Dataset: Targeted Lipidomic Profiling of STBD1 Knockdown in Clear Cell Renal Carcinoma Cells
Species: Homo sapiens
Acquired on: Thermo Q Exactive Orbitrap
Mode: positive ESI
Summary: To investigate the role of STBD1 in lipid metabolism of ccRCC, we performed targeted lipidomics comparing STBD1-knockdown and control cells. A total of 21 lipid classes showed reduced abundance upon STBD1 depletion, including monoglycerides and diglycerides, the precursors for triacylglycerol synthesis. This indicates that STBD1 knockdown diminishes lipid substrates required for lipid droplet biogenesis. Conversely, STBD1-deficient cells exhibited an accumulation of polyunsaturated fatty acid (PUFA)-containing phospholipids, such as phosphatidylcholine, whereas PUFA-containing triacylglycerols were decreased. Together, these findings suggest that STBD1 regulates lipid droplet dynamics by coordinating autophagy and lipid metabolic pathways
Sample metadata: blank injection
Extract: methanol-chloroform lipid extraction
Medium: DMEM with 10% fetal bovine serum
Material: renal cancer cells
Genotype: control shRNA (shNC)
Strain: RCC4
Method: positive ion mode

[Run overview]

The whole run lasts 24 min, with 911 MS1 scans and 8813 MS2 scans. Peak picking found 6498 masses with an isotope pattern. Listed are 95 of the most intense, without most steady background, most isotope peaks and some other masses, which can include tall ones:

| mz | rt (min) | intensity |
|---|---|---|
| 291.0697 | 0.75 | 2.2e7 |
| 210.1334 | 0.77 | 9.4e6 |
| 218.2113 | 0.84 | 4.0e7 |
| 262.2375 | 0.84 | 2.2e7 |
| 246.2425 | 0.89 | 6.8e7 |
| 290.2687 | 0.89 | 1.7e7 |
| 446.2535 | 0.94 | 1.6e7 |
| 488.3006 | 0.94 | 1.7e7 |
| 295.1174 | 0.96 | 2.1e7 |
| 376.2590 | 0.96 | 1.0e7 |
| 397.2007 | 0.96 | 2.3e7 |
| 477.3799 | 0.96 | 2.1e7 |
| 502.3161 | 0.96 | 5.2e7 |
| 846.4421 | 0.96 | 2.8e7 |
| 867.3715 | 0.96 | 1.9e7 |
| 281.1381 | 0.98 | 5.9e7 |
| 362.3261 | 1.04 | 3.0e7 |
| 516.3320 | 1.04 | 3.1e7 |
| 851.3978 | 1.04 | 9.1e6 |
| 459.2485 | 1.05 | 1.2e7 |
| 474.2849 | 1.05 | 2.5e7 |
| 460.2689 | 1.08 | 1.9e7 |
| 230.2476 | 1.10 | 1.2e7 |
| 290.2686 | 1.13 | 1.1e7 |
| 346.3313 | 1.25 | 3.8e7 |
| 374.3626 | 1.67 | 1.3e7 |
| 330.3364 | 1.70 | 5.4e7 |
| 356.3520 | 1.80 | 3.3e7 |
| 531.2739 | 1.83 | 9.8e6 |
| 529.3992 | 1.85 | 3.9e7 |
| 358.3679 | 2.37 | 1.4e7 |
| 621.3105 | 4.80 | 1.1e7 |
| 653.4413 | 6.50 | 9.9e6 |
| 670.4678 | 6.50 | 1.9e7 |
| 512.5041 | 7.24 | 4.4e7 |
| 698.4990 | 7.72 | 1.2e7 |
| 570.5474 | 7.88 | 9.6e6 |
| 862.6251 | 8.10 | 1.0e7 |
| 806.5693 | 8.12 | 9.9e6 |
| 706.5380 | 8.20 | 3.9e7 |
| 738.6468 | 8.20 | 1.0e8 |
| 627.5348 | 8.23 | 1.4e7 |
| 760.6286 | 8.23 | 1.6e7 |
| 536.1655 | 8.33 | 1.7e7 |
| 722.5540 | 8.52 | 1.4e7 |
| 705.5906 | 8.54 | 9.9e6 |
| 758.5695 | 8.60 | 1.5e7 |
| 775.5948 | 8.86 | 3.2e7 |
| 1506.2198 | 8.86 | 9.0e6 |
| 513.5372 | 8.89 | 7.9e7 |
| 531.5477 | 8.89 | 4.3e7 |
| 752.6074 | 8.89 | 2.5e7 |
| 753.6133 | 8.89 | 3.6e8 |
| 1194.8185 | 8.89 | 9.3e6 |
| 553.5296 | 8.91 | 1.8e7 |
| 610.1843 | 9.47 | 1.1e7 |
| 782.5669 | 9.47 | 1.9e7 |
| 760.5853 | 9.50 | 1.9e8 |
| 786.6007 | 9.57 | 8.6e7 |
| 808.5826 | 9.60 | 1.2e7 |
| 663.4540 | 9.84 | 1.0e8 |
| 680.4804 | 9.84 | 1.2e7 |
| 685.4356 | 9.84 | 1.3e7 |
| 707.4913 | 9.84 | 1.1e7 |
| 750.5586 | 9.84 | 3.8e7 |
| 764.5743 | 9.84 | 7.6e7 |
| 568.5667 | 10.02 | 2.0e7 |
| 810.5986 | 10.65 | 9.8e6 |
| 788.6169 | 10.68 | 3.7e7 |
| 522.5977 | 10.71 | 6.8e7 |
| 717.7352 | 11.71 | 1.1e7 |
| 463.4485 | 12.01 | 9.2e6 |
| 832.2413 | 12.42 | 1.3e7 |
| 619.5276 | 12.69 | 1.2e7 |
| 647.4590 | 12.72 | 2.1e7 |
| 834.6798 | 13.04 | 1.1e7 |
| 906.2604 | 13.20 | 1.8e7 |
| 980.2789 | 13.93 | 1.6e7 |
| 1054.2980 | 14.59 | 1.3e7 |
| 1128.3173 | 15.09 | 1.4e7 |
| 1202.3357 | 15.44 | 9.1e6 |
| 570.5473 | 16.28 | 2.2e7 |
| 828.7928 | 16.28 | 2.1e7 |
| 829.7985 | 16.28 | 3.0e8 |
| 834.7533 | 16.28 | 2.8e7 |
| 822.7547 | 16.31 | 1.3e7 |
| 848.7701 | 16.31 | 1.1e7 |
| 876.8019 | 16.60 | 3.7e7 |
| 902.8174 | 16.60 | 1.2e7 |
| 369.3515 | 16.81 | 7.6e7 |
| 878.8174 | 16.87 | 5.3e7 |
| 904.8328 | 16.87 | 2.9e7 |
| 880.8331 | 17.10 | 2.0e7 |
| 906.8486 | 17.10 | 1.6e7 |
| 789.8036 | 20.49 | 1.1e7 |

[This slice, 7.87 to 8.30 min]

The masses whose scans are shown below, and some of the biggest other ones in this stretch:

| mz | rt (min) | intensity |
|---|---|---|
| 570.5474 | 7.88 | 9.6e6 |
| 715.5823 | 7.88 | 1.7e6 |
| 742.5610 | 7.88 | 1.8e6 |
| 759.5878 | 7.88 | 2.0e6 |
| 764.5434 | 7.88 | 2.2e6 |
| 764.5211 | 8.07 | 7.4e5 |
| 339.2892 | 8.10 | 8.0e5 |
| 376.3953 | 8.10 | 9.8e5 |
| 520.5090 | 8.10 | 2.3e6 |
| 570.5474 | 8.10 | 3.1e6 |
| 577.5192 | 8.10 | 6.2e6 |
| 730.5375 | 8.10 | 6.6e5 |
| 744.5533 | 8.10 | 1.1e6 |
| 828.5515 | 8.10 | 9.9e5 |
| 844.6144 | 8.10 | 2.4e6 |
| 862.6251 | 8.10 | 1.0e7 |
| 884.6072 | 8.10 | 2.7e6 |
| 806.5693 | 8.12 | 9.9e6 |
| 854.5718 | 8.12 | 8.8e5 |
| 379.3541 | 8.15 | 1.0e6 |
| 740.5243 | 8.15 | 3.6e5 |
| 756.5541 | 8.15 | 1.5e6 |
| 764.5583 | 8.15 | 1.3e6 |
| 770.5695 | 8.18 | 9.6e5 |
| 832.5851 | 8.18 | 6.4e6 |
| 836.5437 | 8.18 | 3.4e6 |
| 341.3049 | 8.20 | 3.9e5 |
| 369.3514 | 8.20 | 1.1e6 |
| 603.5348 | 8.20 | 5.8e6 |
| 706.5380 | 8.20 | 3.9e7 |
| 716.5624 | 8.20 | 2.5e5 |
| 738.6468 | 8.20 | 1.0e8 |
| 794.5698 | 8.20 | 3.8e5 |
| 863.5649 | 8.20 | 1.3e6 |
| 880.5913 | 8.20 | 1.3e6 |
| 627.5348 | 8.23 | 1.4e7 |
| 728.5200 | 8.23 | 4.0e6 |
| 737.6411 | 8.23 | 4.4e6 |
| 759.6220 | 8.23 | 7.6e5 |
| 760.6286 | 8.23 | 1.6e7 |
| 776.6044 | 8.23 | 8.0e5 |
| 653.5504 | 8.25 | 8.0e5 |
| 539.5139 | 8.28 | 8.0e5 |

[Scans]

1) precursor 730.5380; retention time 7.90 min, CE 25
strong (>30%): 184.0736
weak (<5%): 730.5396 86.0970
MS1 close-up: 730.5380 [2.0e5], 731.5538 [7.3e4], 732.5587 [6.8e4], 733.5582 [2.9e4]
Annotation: Likely formula C40H76NO8P ([M+H]+, ion C40H77NO8P+). Likely class: Glycerophospholipids.
Fragment ions:
  730.5396 = precursor
  184.0736 = C5H15NO4P+

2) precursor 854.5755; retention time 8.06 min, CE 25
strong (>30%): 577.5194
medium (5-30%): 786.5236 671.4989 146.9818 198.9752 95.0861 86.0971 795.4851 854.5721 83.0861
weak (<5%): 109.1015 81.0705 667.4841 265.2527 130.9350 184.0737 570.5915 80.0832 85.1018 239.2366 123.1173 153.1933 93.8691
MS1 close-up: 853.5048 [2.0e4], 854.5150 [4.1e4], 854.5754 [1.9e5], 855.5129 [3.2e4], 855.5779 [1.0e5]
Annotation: Ion formula probably C43H85NO13P+. This ion alone may not settle the call.

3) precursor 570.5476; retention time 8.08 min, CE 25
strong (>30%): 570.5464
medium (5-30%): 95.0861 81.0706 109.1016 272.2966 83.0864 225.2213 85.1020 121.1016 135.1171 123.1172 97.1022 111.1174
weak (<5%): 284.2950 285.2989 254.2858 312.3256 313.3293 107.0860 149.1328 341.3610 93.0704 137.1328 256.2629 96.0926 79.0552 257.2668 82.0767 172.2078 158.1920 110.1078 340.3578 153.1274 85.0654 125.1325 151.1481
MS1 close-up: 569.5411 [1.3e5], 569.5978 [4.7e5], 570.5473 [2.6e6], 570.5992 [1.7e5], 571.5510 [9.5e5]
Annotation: Fragments with one fitting formula: 149.1328 C11H17+, 137.1328 C10H17+, 135.1171 C10H15+, 123.1172 C9H15+, 121.1016 C9H13+, 111.1174 C8H15+, 109.1016 C8H13+, 107.0860 C8H11+, 97.1022 C7H13+, 95.0861 C7H11+, 93.0704 C7H9+, 85.1020 C6H13+, 85.0654 C5H9O+, 83.0864 C6H11+, 81.0706 C6H9+, 79.0552 C6H7+. Tentative formulas, best first: C35H72NO4+, score 0.37.

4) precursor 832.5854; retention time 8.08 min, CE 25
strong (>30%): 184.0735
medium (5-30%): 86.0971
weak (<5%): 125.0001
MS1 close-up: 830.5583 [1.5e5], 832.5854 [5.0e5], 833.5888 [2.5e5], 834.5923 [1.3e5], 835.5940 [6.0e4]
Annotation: Likely formula C48H82NO8P ([M+H]+, ion C48H83NO8P+). Likely class: Glycerophospholipids.
Fragment ions:
  184.0735 = C5H15NO4P+
  86.0971 = C5H12N+

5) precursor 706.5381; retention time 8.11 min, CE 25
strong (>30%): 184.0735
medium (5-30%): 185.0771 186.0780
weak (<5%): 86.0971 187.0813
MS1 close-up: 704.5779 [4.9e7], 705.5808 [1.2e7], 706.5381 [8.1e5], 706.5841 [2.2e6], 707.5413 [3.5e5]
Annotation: Likely formula C38H76NO8P ([M+H]+, ion C38H77NO8P+). Likely class: Glycerophospholipids.
Fragment ions:
  184.0735 = C5H15NO4P+
  86.0971 = C5H12N+

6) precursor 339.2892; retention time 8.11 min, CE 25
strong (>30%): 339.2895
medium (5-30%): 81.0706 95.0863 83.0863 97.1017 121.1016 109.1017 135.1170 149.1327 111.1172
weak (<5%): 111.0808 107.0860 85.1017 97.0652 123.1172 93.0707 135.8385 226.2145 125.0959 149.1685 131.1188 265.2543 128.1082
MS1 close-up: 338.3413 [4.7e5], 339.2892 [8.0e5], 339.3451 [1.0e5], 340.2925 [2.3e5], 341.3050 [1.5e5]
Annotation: The ion is C21H39O3+. Likely class: Glycerolipids. Possibly formed in the source.
Fragment ions:
  339.2895 = precursor
  265.2543 = C18H33O+ (C3H6O2 lost)
  149.1327 = C11H17+
  135.1170 = C10H15+
  125.0959 = C8H13O+
  123.1172 = C9H15+
  121.1016 = C9H13+
  111.1172 = C8H15+
  111.0808 = C7H11O+
  109.1017 = C8H13+
  107.0860 = C8H11+
  97.1017 = C7H13+
  97.0652 = C6H9O+
  95.0863 = C7H11+
  93.0707 = C7H9+
  85.1017 = C6H13+
  83.0863 = C6H11+
  81.0706 = C6H9+

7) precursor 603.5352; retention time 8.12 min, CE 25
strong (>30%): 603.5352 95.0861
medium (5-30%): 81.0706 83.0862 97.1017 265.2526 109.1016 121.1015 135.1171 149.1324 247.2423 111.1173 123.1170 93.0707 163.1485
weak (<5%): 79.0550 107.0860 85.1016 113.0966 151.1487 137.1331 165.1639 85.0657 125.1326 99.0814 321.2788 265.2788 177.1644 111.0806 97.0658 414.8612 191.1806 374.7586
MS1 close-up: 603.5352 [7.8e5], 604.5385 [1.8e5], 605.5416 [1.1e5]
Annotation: The ion is C39H71O4+. Likely class: Glycerolipids.
Fragment ions:
  603.5352 = precursor
  177.1644 = C13H21+
  165.1639 = C12H21+
  163.1485 = C12H19+
  151.1487 = C11H19+
  149.1324 = C11H17+
  137.1331 = C10H17+
  135.1171 = C10H15+
  125.1326 = C9H17+
  123.1170 = C9H15+
  121.1015 = C9H13+
  113.0966 = C7H13O+
  111.1173 = C8H15+
  109.1016 = C8H13+
  107.0860 = C8H11+
  99.0814 = C6H11O+
  97.1017 = C7H13+
  95.0861 = C7H11+
  93.0707 = C7H9+
  85.1016 = C6H13+
  85.0657 = C5H9O+
  83.0862 = C6H11+
  81.0706 = C6H9+
  79.0550 = C6H7+

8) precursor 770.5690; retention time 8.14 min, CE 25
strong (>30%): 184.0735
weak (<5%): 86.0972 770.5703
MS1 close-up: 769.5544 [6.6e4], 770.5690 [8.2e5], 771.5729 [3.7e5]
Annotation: Likely formula C43H80NO8P ([M+H]+, ion C43H81NO8P+). Likely class: Glycerophospholipids.
Fragment ions:
  770.5703 = precursor
  184.0735 = C5H15NO4P+
  86.0972 = C5H12N+

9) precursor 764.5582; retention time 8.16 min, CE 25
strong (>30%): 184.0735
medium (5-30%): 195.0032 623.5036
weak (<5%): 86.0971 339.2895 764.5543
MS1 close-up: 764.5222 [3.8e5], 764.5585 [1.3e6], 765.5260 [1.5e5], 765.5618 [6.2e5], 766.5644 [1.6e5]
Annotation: Lipid: PC O-36:6 (C44H78NO7P, [M+H]+).
Fragment ions:
  764.5543 = precursor
  623.5036 = C34H72O7P+
  184.0735 = C5H15NO4P+
  86.0971 = C5H12N+

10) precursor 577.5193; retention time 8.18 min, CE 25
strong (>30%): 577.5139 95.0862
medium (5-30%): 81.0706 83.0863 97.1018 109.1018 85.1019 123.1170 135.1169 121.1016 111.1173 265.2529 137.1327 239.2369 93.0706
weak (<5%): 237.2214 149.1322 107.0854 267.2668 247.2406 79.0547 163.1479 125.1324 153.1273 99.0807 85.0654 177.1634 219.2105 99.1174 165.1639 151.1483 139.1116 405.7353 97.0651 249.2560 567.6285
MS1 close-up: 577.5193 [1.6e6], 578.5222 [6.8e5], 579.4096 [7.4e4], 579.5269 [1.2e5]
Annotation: C37H70O5, seen as [M+H-H2O]+: DG 34:1. Class: diacylglycerol.
Fragment ions:
  165.1639 = C12H21+
  153.1273 = C10H17O+
  151.1483 = C11H19+
  137.1327 = C10H17+
  135.1169 = C10H15+
  125.1324 = C9H17+
  123.1170 = C9H15+
  121.1016 = C9H13+
  111.1173 = C8H15+
  109.1018 = C8H13+
  107.0854 = C8H11+
  99.1174 = C7H15+
  99.0807 = C6H11O+
  97.1018 = C7H13+
  97.0651 = C6H9O+
  95.0862 = C7H11+
  93.0706 = C7H9+
  85.1019 = C6H13+
  85.0654 = C5H9O+
  83.0863 = C6H11+
  81.0706 = C6H9+
  79.0547 = C6H7+

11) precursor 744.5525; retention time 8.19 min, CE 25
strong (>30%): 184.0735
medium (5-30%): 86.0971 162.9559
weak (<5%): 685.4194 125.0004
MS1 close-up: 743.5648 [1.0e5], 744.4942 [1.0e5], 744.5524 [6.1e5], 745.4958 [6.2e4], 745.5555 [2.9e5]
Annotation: The ion is C41H79NO8P+. Likely class: Glycerophospholipids.
Fragment ions:
  184.0735 = C5H15NO4P+
  86.0971 = C5H12N+

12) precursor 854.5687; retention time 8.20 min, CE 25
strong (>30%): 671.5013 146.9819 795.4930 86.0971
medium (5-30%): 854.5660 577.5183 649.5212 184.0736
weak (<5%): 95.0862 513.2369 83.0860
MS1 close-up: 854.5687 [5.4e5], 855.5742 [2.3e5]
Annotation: Likely formula C48H82NO8P ([M+Na]+, ion C48H82NNaO8P+). Likely class: Glycerophospholipids.
Fragment ions:
  854.5660 = precursor
  671.5013 = C36H73NaO7P+
  577.5183 = C35H70NaO4+
  146.9819 = C2H5NaO4P+
  86.0971 = C5H12N+

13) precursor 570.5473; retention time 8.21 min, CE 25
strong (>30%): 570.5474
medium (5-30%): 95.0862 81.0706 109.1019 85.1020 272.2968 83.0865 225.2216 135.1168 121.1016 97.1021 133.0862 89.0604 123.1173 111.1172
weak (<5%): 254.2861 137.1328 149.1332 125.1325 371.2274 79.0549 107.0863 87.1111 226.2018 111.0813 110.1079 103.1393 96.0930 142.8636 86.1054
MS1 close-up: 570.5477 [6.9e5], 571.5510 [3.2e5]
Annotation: Fragments with one fitting formula: 149.1332 C11H17+, 137.1328 C10H17+, 133.0862 C6H13O3+, 123.1173 C9H15+, 121.1016 C9H13+, 111.1172 C8H15+, 111.0813 C7H11O+, 109.1019 C8H13+, 107.0863 C8H11+, 97.1021 C7H13+, 95.0862 C7H11+, 89.0604 C4H9O2+, 85.1020 C6H13+, 83.0865 C6H11+, 81.0706 C6H9+, 79.0549 C6H7+. Possible markers: 133.0862 (polyethylene glycol unit), 89.0604 (polyethylene glycol unit).

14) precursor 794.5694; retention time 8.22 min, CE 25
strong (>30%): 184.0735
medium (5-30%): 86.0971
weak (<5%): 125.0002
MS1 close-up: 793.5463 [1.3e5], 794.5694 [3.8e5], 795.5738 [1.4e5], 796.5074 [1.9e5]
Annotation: The ion is C45H81NO8P+. Likely class: Glycerophospholipids.
Fragment ions:
  184.0735 = C5H15NO4P+
  86.0971 = C5H12N+

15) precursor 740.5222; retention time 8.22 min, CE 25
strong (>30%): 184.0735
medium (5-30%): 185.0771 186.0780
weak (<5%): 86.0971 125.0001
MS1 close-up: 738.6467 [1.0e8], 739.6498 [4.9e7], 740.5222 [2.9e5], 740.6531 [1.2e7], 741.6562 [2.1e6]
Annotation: Likely formula C41H74NO8P ([M+H]+, ion C41H75NO8P+). Likely class: Glycerophospholipids.
Fragment ions:
  184.0735 = C5H15NO4P+
  86.0971 = C5H12N+

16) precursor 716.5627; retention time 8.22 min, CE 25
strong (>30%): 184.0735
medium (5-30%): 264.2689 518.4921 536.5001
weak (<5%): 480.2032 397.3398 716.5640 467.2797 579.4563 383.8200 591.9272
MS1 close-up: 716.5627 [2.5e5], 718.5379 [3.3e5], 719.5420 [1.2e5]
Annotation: Probably PC O-32:2, C40H78NO7P, as [M+H]+.
Fragment ions:
  716.5640 = precursor
  184.0735 = C5H15NO4P+

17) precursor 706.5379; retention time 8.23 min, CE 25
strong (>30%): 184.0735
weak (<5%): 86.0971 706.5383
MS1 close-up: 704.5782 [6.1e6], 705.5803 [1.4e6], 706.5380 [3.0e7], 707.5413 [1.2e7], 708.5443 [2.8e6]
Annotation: [M+H]+ of PC 30:0, C38H76NO8P.
Fragment ions:
  706.5383 = precursor
  184.0735 = C5H15NO4P+
  86.0971 = C5H12N+

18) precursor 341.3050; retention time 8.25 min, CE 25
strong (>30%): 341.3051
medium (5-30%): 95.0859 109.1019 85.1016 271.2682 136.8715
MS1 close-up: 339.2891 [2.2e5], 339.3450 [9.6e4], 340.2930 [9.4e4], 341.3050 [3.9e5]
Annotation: The ion is C21H41O3+. Possibly formed in the source.
Fragment ions:
  341.3051 = precursor
  109.1019 = C8H13+
  95.0859 = C7H11+
  85.1016 = C6H13+

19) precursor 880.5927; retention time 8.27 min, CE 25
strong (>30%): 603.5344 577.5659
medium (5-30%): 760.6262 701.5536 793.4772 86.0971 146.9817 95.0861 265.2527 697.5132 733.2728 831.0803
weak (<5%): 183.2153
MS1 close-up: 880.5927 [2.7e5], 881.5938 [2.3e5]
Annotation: Ion formula probably C45H87NO13P+. A better scan would help confirm this.

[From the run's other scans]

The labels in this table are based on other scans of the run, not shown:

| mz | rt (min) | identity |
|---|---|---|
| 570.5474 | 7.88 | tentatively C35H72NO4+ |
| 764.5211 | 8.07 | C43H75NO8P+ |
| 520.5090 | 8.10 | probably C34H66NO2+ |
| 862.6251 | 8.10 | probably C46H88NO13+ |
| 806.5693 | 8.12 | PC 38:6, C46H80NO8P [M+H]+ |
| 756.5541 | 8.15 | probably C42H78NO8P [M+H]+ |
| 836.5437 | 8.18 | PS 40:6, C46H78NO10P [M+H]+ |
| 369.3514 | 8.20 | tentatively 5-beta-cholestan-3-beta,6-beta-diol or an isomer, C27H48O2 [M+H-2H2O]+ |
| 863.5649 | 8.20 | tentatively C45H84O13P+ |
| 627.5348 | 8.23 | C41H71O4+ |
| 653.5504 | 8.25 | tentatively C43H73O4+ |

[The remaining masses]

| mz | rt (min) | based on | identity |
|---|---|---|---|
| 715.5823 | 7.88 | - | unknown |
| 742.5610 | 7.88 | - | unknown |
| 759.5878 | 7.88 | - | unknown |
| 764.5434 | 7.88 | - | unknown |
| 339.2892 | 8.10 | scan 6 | C21H39O3+ |
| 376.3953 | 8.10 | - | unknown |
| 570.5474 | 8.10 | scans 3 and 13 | unknown |
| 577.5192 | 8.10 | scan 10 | putatively DG 34:1, C37H70O5 [M+H-H2O]+ |
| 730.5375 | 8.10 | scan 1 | probably C40H76NO8P [M+H]+ |
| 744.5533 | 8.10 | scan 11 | C41H79NO8P+ |
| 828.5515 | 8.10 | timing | probably [M+Na]+ of the molecule that gives 806.5693 (PC 38:6) |
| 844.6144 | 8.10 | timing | probably [M+H-H2O]+ of the molecule that gives 862.6251 (C46H87NO13) |
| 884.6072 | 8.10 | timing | probably [M+Na]+ of the molecule that gives 862.6251 (C46H87NO13) |
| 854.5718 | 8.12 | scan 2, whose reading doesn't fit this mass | unknown |
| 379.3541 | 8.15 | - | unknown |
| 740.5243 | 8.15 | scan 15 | probably C41H74NO8P [M+H]+ |
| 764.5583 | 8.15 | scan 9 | PC O-36:6, C44H78NO7P [M+H]+ |
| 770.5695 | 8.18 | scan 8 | probably C43H80NO8P [M+H]+ |
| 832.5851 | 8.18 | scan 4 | probably C48H82NO8P [M+H]+ |
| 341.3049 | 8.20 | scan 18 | C21H41O3+ |
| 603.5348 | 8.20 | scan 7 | C39H71O4+ |
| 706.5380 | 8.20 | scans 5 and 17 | PC 30:0, C38H76NO8P [M+H]+ |
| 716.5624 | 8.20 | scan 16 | likely PC O-32:2, C40H78NO7P [M+H]+ |
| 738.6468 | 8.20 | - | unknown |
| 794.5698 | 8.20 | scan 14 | C45H81NO8P+ |
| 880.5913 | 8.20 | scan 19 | tentatively C45H87NO13P+ |
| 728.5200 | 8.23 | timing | probably [M+Na]+ of the molecule that gives 706.5380 (PC 30:0) |
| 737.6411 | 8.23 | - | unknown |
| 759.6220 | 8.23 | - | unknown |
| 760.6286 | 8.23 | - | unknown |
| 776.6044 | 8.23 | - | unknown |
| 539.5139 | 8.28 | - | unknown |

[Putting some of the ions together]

- At 8.10 min, 3 masses probably come from one molecule, C46H87NO13: 862.6251 [M+H]+, 884.6072 [M+Na]+ and 844.6144 [M+H-H2O]+.
- At 8.12 min, 2 masses probably come from one molecule, PC 38:6 (C46H80NO8P): 806.5693 [M+H]+ and 828.5515 [M+Na]+.
- At 8.20 min, 2 masses probably come from one molecule, PC 30:0 (C38H76NO8P): 706.5380 [M+H]+ and 728.5200 [M+Na]+.